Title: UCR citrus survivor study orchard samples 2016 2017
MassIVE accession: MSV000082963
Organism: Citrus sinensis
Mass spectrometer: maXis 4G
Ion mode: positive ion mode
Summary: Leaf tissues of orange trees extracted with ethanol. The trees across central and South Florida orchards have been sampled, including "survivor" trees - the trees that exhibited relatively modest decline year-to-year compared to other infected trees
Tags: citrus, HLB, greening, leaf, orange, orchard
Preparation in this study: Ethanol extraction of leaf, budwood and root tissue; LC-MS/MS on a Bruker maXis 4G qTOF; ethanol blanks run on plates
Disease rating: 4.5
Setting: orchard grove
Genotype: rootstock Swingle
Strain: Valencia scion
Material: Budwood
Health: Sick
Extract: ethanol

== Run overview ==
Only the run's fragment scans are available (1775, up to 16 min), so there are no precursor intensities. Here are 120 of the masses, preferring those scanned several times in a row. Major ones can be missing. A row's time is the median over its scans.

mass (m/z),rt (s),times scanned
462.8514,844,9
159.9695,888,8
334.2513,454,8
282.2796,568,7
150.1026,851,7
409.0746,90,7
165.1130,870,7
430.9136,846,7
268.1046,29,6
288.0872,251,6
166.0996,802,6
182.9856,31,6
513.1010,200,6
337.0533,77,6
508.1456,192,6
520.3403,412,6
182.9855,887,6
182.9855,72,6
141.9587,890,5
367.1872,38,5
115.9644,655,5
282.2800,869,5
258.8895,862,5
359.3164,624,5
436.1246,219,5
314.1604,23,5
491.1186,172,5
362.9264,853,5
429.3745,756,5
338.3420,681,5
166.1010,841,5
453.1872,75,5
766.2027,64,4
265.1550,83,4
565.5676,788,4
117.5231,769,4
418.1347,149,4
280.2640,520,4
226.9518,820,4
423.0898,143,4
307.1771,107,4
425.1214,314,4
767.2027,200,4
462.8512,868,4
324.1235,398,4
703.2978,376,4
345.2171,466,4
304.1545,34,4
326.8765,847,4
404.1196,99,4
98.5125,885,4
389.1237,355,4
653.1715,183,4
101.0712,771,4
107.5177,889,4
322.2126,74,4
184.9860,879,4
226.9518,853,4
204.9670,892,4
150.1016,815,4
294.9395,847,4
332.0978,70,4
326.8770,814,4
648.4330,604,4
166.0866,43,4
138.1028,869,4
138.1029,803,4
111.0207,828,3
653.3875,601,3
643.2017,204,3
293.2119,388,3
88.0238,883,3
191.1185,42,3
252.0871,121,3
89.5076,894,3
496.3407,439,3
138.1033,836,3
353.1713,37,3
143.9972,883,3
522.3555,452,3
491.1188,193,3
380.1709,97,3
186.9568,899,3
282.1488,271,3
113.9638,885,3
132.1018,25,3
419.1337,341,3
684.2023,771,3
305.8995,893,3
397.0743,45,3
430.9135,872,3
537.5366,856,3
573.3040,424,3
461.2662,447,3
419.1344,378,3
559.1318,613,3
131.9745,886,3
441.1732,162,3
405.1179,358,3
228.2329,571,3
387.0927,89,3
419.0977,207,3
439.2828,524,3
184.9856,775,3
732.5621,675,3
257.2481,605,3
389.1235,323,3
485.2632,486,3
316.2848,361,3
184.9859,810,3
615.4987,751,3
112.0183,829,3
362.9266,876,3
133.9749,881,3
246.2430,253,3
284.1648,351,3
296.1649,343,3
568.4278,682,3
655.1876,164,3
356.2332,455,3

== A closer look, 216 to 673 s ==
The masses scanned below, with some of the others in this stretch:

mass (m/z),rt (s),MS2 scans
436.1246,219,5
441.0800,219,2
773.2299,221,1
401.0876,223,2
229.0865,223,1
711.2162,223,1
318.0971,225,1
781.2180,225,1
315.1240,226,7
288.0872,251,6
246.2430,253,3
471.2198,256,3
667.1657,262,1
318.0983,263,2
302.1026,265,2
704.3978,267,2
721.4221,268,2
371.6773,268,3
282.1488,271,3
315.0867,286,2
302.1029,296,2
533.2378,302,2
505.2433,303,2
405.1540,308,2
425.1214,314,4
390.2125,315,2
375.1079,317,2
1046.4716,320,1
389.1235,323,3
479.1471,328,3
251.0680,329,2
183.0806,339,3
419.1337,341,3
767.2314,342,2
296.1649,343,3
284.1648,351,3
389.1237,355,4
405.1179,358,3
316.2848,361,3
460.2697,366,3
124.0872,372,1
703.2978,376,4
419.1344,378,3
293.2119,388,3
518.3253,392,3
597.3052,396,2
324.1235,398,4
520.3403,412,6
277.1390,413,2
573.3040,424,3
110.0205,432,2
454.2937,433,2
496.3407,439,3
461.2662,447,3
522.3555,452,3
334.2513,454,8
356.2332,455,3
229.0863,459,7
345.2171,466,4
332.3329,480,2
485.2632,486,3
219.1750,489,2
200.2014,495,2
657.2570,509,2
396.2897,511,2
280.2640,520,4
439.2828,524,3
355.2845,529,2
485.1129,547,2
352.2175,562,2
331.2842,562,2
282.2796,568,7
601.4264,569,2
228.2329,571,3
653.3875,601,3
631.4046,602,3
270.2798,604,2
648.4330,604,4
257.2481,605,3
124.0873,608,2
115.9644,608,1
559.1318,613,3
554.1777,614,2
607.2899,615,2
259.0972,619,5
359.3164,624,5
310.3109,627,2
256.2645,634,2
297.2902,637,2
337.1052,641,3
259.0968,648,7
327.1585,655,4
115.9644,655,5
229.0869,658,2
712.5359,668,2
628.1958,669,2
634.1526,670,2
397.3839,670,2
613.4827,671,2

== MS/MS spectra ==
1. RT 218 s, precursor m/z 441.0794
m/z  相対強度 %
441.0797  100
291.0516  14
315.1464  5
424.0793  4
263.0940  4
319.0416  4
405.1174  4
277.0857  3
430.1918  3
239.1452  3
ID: Best ion formula, uncertain: C20H18NaO10+. A better scan would help confirm this.

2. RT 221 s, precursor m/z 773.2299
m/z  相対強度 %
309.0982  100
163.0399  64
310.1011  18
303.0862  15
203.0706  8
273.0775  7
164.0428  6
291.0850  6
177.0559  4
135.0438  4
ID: [M+H]+ of C37H40O18; a weak lead is COc1ccc(C2CC(=O)c3c(O)cc(OC4OC(COC5OC(C)C(O)C(O)C5O)C(O)C(OC(=O)C=Cc5ccc(O)c(O)c5)C4O)cc3O2)cc1O or something close to it. Confidence 0.51.
Fragment ions:
309.0982: C15H17O7+
303.0862: C16H15O6+
291.0850: C15H15O6+
273.0775: C15H13O5+
203.0706: C12H11O3+
177.0559: C10H9O3+
163.0399: C9H7O3+
135.0438: C8H7O2+

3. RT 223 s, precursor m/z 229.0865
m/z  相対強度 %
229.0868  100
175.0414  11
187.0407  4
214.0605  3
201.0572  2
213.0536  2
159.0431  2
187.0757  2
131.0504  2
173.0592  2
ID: Composition C14H13O3+; not identified further. A better scan would help confirm this.

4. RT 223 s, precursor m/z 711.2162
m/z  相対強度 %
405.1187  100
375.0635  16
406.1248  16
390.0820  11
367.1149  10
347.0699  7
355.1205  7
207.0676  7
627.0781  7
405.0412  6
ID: Likely formula C32H38O18 ([M+H]+, ion C32H39O18+). A better scan would help confirm this. Confidence 0.79.
Fragment ions:
405.1187: C20H21O9+
405.0412: C18H13O11+
367.1149: C21H19O6+
355.1205: C13H23O11+

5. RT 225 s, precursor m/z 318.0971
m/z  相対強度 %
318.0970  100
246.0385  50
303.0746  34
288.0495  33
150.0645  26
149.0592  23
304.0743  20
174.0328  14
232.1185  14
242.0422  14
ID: Best ion formula, uncertain: C16H16NO6+. A better scan would help confirm this.

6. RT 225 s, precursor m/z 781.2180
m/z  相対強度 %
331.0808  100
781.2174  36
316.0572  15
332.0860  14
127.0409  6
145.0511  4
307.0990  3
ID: Best ion formula, uncertain: C35H41O20+. Confidence 0.82.
Fragment ions:
781.2174: C35H41O20+ (precursor)
331.0808: C17H15O7+

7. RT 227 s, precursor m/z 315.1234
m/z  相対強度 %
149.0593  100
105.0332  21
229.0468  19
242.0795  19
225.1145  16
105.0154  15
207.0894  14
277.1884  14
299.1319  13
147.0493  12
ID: [M+H]+ of C18H18O5; a weak lead is Diethylene glycol dibenzoate, O=C(OCCOCCOC(=O)c1ccccc1)c1ccccc1 or something close to it. Some main peaks are unassigned, so the spectrum may be mixed.

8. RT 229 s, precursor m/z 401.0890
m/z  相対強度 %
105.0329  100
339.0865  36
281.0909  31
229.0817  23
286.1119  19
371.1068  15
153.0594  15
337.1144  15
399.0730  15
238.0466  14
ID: Best ion formula, uncertain: C20H17O9+. This ion alone may not settle the call. Some main peaks are unassigned, so the spectrum may be mixed.

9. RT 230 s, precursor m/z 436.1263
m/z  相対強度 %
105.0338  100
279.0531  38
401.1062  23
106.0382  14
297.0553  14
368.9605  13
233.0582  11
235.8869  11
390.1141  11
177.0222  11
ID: Likely formula C20H18O10 ([M+NH4]+, ion C20H22NO10+). Confidence 0.92. Likely class: Organooxygen compounds. A better scan would help confirm this.
Fragment ions:
233.0582: C16H9O2+
105.0338: C7H5O+
Possible structures for C20H18O10 [M+NH4]+ (probability):
O=C(OC(C(=O)O)C(O)C(O)C(OC(=O)c1ccccc1)C(=O)O)c1ccccc1 (in silico), p=12%
O=C(OC(C(=O)O)C(O)C(OC(=O)c1ccccc1)C(O)C(=O)O)c1ccccc1 (in silico), p=3%
none of these, p=85%

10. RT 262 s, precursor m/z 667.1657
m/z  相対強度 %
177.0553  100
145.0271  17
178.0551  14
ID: Best ion formula, uncertain: C33H31O15+. Confidence 0.60.
Fragment ions:
177.0553: C10H9O3+
145.0271: C9H5O2+

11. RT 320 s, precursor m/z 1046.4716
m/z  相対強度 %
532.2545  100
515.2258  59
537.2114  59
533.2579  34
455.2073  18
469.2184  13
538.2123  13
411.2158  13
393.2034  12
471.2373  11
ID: Best ion formula, uncertain: C53H64N11O12+. Some main peaks are unassigned, so the spectrum may be mixed.

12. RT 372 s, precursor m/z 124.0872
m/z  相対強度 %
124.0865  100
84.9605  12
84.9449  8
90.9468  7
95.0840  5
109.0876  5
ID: Best ion formula, uncertain: C6H10N3+.

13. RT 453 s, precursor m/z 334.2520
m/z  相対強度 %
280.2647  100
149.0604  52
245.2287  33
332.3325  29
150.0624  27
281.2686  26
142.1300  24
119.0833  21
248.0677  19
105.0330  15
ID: No confident formula. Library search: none.

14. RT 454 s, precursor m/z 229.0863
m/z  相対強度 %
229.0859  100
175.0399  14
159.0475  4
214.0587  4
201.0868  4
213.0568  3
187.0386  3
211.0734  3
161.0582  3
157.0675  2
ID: Composition C14H13O3+; not identified further.

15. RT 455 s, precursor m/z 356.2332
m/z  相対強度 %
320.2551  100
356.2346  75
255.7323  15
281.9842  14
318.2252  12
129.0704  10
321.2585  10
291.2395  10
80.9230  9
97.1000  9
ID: Losses from the precursor: HCl to 320.2551. Fragments with one fitting formula: 129.0704 C10H9+, 97.1000 C7H13+. No confident formula. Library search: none.

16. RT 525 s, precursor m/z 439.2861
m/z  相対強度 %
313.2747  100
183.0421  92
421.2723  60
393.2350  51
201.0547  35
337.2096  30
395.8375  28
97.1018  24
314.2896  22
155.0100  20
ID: Best ion formula, uncertain: C21H44O7P+. A better scan would help confirm this.

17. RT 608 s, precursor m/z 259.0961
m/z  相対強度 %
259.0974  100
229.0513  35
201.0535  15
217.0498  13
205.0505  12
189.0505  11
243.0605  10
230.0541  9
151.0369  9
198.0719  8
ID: Likely formula C15H14O4 ([M+H]+, ion C15H15O4+).

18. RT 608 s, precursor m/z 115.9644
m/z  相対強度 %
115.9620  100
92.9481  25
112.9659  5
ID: Reads as inorganic or metal-containing ion. Confidence 0.80.

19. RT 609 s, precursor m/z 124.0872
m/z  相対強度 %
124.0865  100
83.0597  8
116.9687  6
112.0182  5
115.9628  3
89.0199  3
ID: Best ion formula, uncertain: C6H10N3+.

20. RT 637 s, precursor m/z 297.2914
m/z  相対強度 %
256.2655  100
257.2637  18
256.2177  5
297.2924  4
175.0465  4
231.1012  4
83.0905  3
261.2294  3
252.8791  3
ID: Best ion formula, uncertain: C18H37N2O+. A better scan would help confirm this.

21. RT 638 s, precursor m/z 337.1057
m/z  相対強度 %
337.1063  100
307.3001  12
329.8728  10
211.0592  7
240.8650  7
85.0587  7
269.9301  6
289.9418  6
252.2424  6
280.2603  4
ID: Best ion formula, uncertain: C18H18NaO5+. A better scan would help confirm this.

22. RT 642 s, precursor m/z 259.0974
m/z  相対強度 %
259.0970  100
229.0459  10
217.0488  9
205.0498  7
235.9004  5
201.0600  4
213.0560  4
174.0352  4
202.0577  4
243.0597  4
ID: Composition C15H15O4+; not identified further.

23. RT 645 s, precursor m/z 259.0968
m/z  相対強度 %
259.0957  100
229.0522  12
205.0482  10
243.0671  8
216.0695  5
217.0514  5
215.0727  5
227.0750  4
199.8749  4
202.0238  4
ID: Composition C15H15O4+; not identified further.

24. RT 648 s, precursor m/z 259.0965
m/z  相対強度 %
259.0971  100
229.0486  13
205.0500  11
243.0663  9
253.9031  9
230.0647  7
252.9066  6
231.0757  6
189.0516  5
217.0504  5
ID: Composition C15H15O4+; not identified further.

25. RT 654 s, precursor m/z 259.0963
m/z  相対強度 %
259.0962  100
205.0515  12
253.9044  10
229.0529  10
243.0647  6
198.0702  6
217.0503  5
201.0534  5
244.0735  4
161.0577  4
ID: Best ion formula, uncertain: C15H15O4+.

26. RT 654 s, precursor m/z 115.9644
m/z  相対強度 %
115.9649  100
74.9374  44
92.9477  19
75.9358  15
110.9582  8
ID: Reads as inorganic or metal-containing ion. Confidence 0.80.

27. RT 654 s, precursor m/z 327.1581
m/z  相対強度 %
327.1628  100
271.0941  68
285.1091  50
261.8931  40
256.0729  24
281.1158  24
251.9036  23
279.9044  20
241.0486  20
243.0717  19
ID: Losses from the precursor: C3H6 to 285.1091, C2H6O to 281.1158, C4H8 to 271.0941. No confident formula. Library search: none.

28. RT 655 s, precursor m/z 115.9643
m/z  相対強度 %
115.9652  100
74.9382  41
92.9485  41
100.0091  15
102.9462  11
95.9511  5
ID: Probably not a sample metabolite as such: nickel adduct ion, NiC2H4NO+. Confidence 0.58.

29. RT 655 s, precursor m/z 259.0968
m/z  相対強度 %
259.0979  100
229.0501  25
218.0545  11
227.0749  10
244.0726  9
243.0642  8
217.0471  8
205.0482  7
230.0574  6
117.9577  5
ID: Composition C15H15O4+; not identified further.

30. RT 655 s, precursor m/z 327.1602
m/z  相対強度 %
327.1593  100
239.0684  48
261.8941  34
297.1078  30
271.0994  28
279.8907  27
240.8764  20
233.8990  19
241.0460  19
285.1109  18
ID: Best ion formula, uncertain: C20H23O4+. Some main peaks are unassigned, so the spectrum may be mixed.

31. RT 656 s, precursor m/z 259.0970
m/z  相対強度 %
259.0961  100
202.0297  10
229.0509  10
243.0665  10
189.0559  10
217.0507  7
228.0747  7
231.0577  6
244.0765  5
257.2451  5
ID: Best ion formula, uncertain: C15H15O4+.

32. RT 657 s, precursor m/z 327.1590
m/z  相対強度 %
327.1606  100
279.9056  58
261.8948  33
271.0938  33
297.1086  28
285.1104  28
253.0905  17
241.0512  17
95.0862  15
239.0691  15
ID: Best ion formula, uncertain: C20H23O4+. Some main peaks are unassigned, so the spectrum may be mixed.

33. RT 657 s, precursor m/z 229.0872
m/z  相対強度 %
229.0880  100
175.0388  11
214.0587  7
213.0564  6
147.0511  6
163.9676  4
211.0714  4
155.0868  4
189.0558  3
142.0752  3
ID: Losses from the precursor: C2H2O3 to 155.0868. No confident formula. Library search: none.

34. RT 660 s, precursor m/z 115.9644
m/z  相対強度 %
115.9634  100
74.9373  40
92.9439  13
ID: Reads as inorganic or metal-containing ion. A better scan would help confirm this. Confidence 0.78.

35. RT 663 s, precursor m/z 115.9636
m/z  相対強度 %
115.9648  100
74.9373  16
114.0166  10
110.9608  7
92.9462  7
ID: Reads as inorganic or metal-containing ion. A better scan would help confirm this. Confidence 0.77.

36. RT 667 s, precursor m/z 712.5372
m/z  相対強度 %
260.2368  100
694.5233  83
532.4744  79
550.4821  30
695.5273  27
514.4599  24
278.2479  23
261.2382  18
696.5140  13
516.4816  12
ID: Tentatively the lipid HexCer 34:3;O3 (C40H73NO9, [M+H]+). Confidence 0.66.
Fragment ions:
694.5233: C40H72NO8+
550.4821: C34H64NO4+
532.4744: C34H62NO3+
514.4599: C34H60NO2+
278.2479: C18H32NO+
260.2368: C18H30N+

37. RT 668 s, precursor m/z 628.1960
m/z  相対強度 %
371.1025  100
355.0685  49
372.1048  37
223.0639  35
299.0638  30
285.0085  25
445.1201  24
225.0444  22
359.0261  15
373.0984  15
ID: Reads as siloxane background ion. Confidence 0.95.

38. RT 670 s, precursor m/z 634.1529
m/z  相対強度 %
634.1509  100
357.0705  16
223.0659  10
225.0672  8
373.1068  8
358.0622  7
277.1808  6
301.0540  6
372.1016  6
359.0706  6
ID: Tentative formulas, best first: C25H33NO16P+, score 0.10. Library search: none.

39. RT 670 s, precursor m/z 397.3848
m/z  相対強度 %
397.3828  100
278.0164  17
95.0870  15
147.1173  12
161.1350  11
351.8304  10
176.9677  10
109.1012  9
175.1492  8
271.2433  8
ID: Best ion formula, uncertain: C29H49+. A better scan would help confirm this.

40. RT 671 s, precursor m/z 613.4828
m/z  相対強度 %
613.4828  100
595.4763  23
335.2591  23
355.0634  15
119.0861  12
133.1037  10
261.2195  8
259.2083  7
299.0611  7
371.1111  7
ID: Likely formula C39H64O5 ([M+H]+, ion C39H65O5+).

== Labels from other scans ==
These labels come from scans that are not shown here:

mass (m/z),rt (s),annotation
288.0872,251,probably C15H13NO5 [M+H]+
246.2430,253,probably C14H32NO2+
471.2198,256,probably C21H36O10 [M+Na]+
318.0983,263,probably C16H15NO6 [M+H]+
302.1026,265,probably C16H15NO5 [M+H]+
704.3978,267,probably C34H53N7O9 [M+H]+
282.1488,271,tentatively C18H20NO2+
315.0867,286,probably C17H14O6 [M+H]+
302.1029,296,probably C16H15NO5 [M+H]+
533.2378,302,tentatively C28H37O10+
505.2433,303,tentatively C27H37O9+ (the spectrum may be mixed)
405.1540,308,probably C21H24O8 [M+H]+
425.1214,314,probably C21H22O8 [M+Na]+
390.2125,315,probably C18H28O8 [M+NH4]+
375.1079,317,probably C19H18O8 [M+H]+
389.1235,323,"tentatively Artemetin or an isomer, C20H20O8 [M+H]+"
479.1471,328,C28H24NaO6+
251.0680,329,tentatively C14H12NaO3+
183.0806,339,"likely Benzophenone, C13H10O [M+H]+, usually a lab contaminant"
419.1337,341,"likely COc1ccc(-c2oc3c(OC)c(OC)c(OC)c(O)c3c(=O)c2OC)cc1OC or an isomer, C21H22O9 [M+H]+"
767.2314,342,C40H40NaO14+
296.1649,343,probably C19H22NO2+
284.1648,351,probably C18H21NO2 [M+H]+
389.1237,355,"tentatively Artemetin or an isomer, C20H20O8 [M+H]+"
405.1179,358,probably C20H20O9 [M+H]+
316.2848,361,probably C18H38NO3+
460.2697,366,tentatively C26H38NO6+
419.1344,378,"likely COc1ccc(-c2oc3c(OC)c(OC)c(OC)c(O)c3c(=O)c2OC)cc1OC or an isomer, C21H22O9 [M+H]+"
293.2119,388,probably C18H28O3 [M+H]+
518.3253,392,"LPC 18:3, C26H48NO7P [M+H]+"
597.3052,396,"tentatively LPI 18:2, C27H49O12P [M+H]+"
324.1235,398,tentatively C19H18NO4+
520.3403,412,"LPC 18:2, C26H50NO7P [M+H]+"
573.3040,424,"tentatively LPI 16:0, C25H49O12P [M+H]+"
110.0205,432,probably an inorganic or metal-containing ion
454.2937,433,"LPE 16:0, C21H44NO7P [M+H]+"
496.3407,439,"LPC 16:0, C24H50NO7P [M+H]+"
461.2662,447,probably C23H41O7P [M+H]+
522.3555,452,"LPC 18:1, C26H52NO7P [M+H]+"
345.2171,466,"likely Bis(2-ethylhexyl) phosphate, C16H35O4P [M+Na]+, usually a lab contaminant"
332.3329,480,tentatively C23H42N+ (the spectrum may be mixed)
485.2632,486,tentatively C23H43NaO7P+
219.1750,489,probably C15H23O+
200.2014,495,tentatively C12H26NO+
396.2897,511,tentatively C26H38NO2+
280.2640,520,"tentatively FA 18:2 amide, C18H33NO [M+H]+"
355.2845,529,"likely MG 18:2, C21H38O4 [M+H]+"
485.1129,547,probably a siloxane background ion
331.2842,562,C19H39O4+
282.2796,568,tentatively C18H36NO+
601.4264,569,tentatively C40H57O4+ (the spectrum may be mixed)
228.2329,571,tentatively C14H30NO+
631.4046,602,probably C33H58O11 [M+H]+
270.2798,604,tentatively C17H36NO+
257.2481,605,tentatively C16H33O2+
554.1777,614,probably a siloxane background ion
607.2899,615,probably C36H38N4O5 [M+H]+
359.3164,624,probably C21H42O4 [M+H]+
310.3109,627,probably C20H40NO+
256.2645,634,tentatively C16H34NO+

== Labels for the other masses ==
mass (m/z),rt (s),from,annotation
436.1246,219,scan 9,probably C20H18O10 [M+NH4]+
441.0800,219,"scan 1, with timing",probably [M+Na]+ of the molecule that gives 436.1246 (C20H18O10)
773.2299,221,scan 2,"tentatively COc1ccc(C2CC(=O)c3c(O)cc(OC4OC(COC5OC(C)C(O)C(O)C5O)C(O)C(OC(=O)C=Cc5ccc(O)c(O)c5)C4O)cc3O2)cc1O or an isomer, C37H40O18 [M+H]+"
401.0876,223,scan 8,tentatively C20H17O9+ (the spectrum may be mixed)
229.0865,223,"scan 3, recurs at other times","probably C14H13O3+ (perhaps background, or a peak's tail)"
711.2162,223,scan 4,probably C32H38O18 [M+H]+
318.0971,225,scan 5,tentatively C16H16NO6+
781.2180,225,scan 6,tentatively C35H41O20+
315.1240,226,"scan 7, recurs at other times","tentatively Diethylene glycol dibenzoate or an isomer, C18H18O5 [M+H]+ (the spectrum may be mixed), usually a lab contaminant (perhaps background, or a peak's tail)"
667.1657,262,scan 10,tentatively C33H31O15+
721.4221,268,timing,probably [M+NH4]+ of the molecule that gives 704.3978 (C34H53N7O9)
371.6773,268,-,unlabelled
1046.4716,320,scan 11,tentatively C53H64N11O12+ (the spectrum may be mixed)
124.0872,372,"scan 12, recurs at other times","tentatively C6H10N3+ (perhaps background, or a peak's tail)"
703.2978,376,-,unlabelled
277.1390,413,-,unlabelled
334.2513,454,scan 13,unlabelled
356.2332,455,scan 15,unlabelled
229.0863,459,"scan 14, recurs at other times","probably C14H13O3+ (perhaps background, or a peak's tail)"
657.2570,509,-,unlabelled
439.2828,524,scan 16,tentatively C21H44O7P+
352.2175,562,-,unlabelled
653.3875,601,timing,probably [M+Na]+ of the molecule that gives 631.4046 (C33H58O11)
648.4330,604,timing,probably [M+NH4]+ of the molecule that gives 631.4046 (C33H58O11)
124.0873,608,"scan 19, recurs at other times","tentatively C6H10N3+ (perhaps background, or a peak's tail)"
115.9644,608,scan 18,probably an inorganic or metal-containing ion
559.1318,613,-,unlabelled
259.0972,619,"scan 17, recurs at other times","probably C15H14O4 [M+H]+ (perhaps background, or a peak's tail)"
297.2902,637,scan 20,tentatively C18H37N2O+
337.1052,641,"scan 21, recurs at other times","tentatively C18H18NaO5+ (perhaps background, or a peak's tail)"
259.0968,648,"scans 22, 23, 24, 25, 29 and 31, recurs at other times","probably C15H15O4+ (perhaps background, or a peak's tail)"
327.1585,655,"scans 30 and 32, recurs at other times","tentatively C20H23O4+ (the spectrum may be mixed) (perhaps background, or a peak's tail)"
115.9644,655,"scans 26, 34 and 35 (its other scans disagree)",probably an inorganic or metal-containing ion
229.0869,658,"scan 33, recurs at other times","unlabelled (perhaps background, or a peak's tail)"
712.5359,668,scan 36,"tentatively HexCer 34:3;O3, C40H73NO9 [M+H]+"
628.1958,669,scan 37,probably a siloxane background ion
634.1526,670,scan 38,unlabelled
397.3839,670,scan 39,tentatively C29H49+
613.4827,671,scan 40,probably C39H64O5 [M+H]+

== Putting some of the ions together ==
- At 219 s, 2 masses probably come from one molecule, C20H18O10: 436.1246 [M+NH4]+ and 441.0800 [M+Na]+.
- At 267 s, 2 masses probably come from one molecule, C34H53N7O9: 704.3978 [M+H]+ and 721.4221 [M+NH4]+.
- At 602 s, 3 masses probably come from one molecule, C33H58O11: 631.4046 [M+H]+, 653.3875 [M+Na]+ and 648.4330 [M+NH4]+.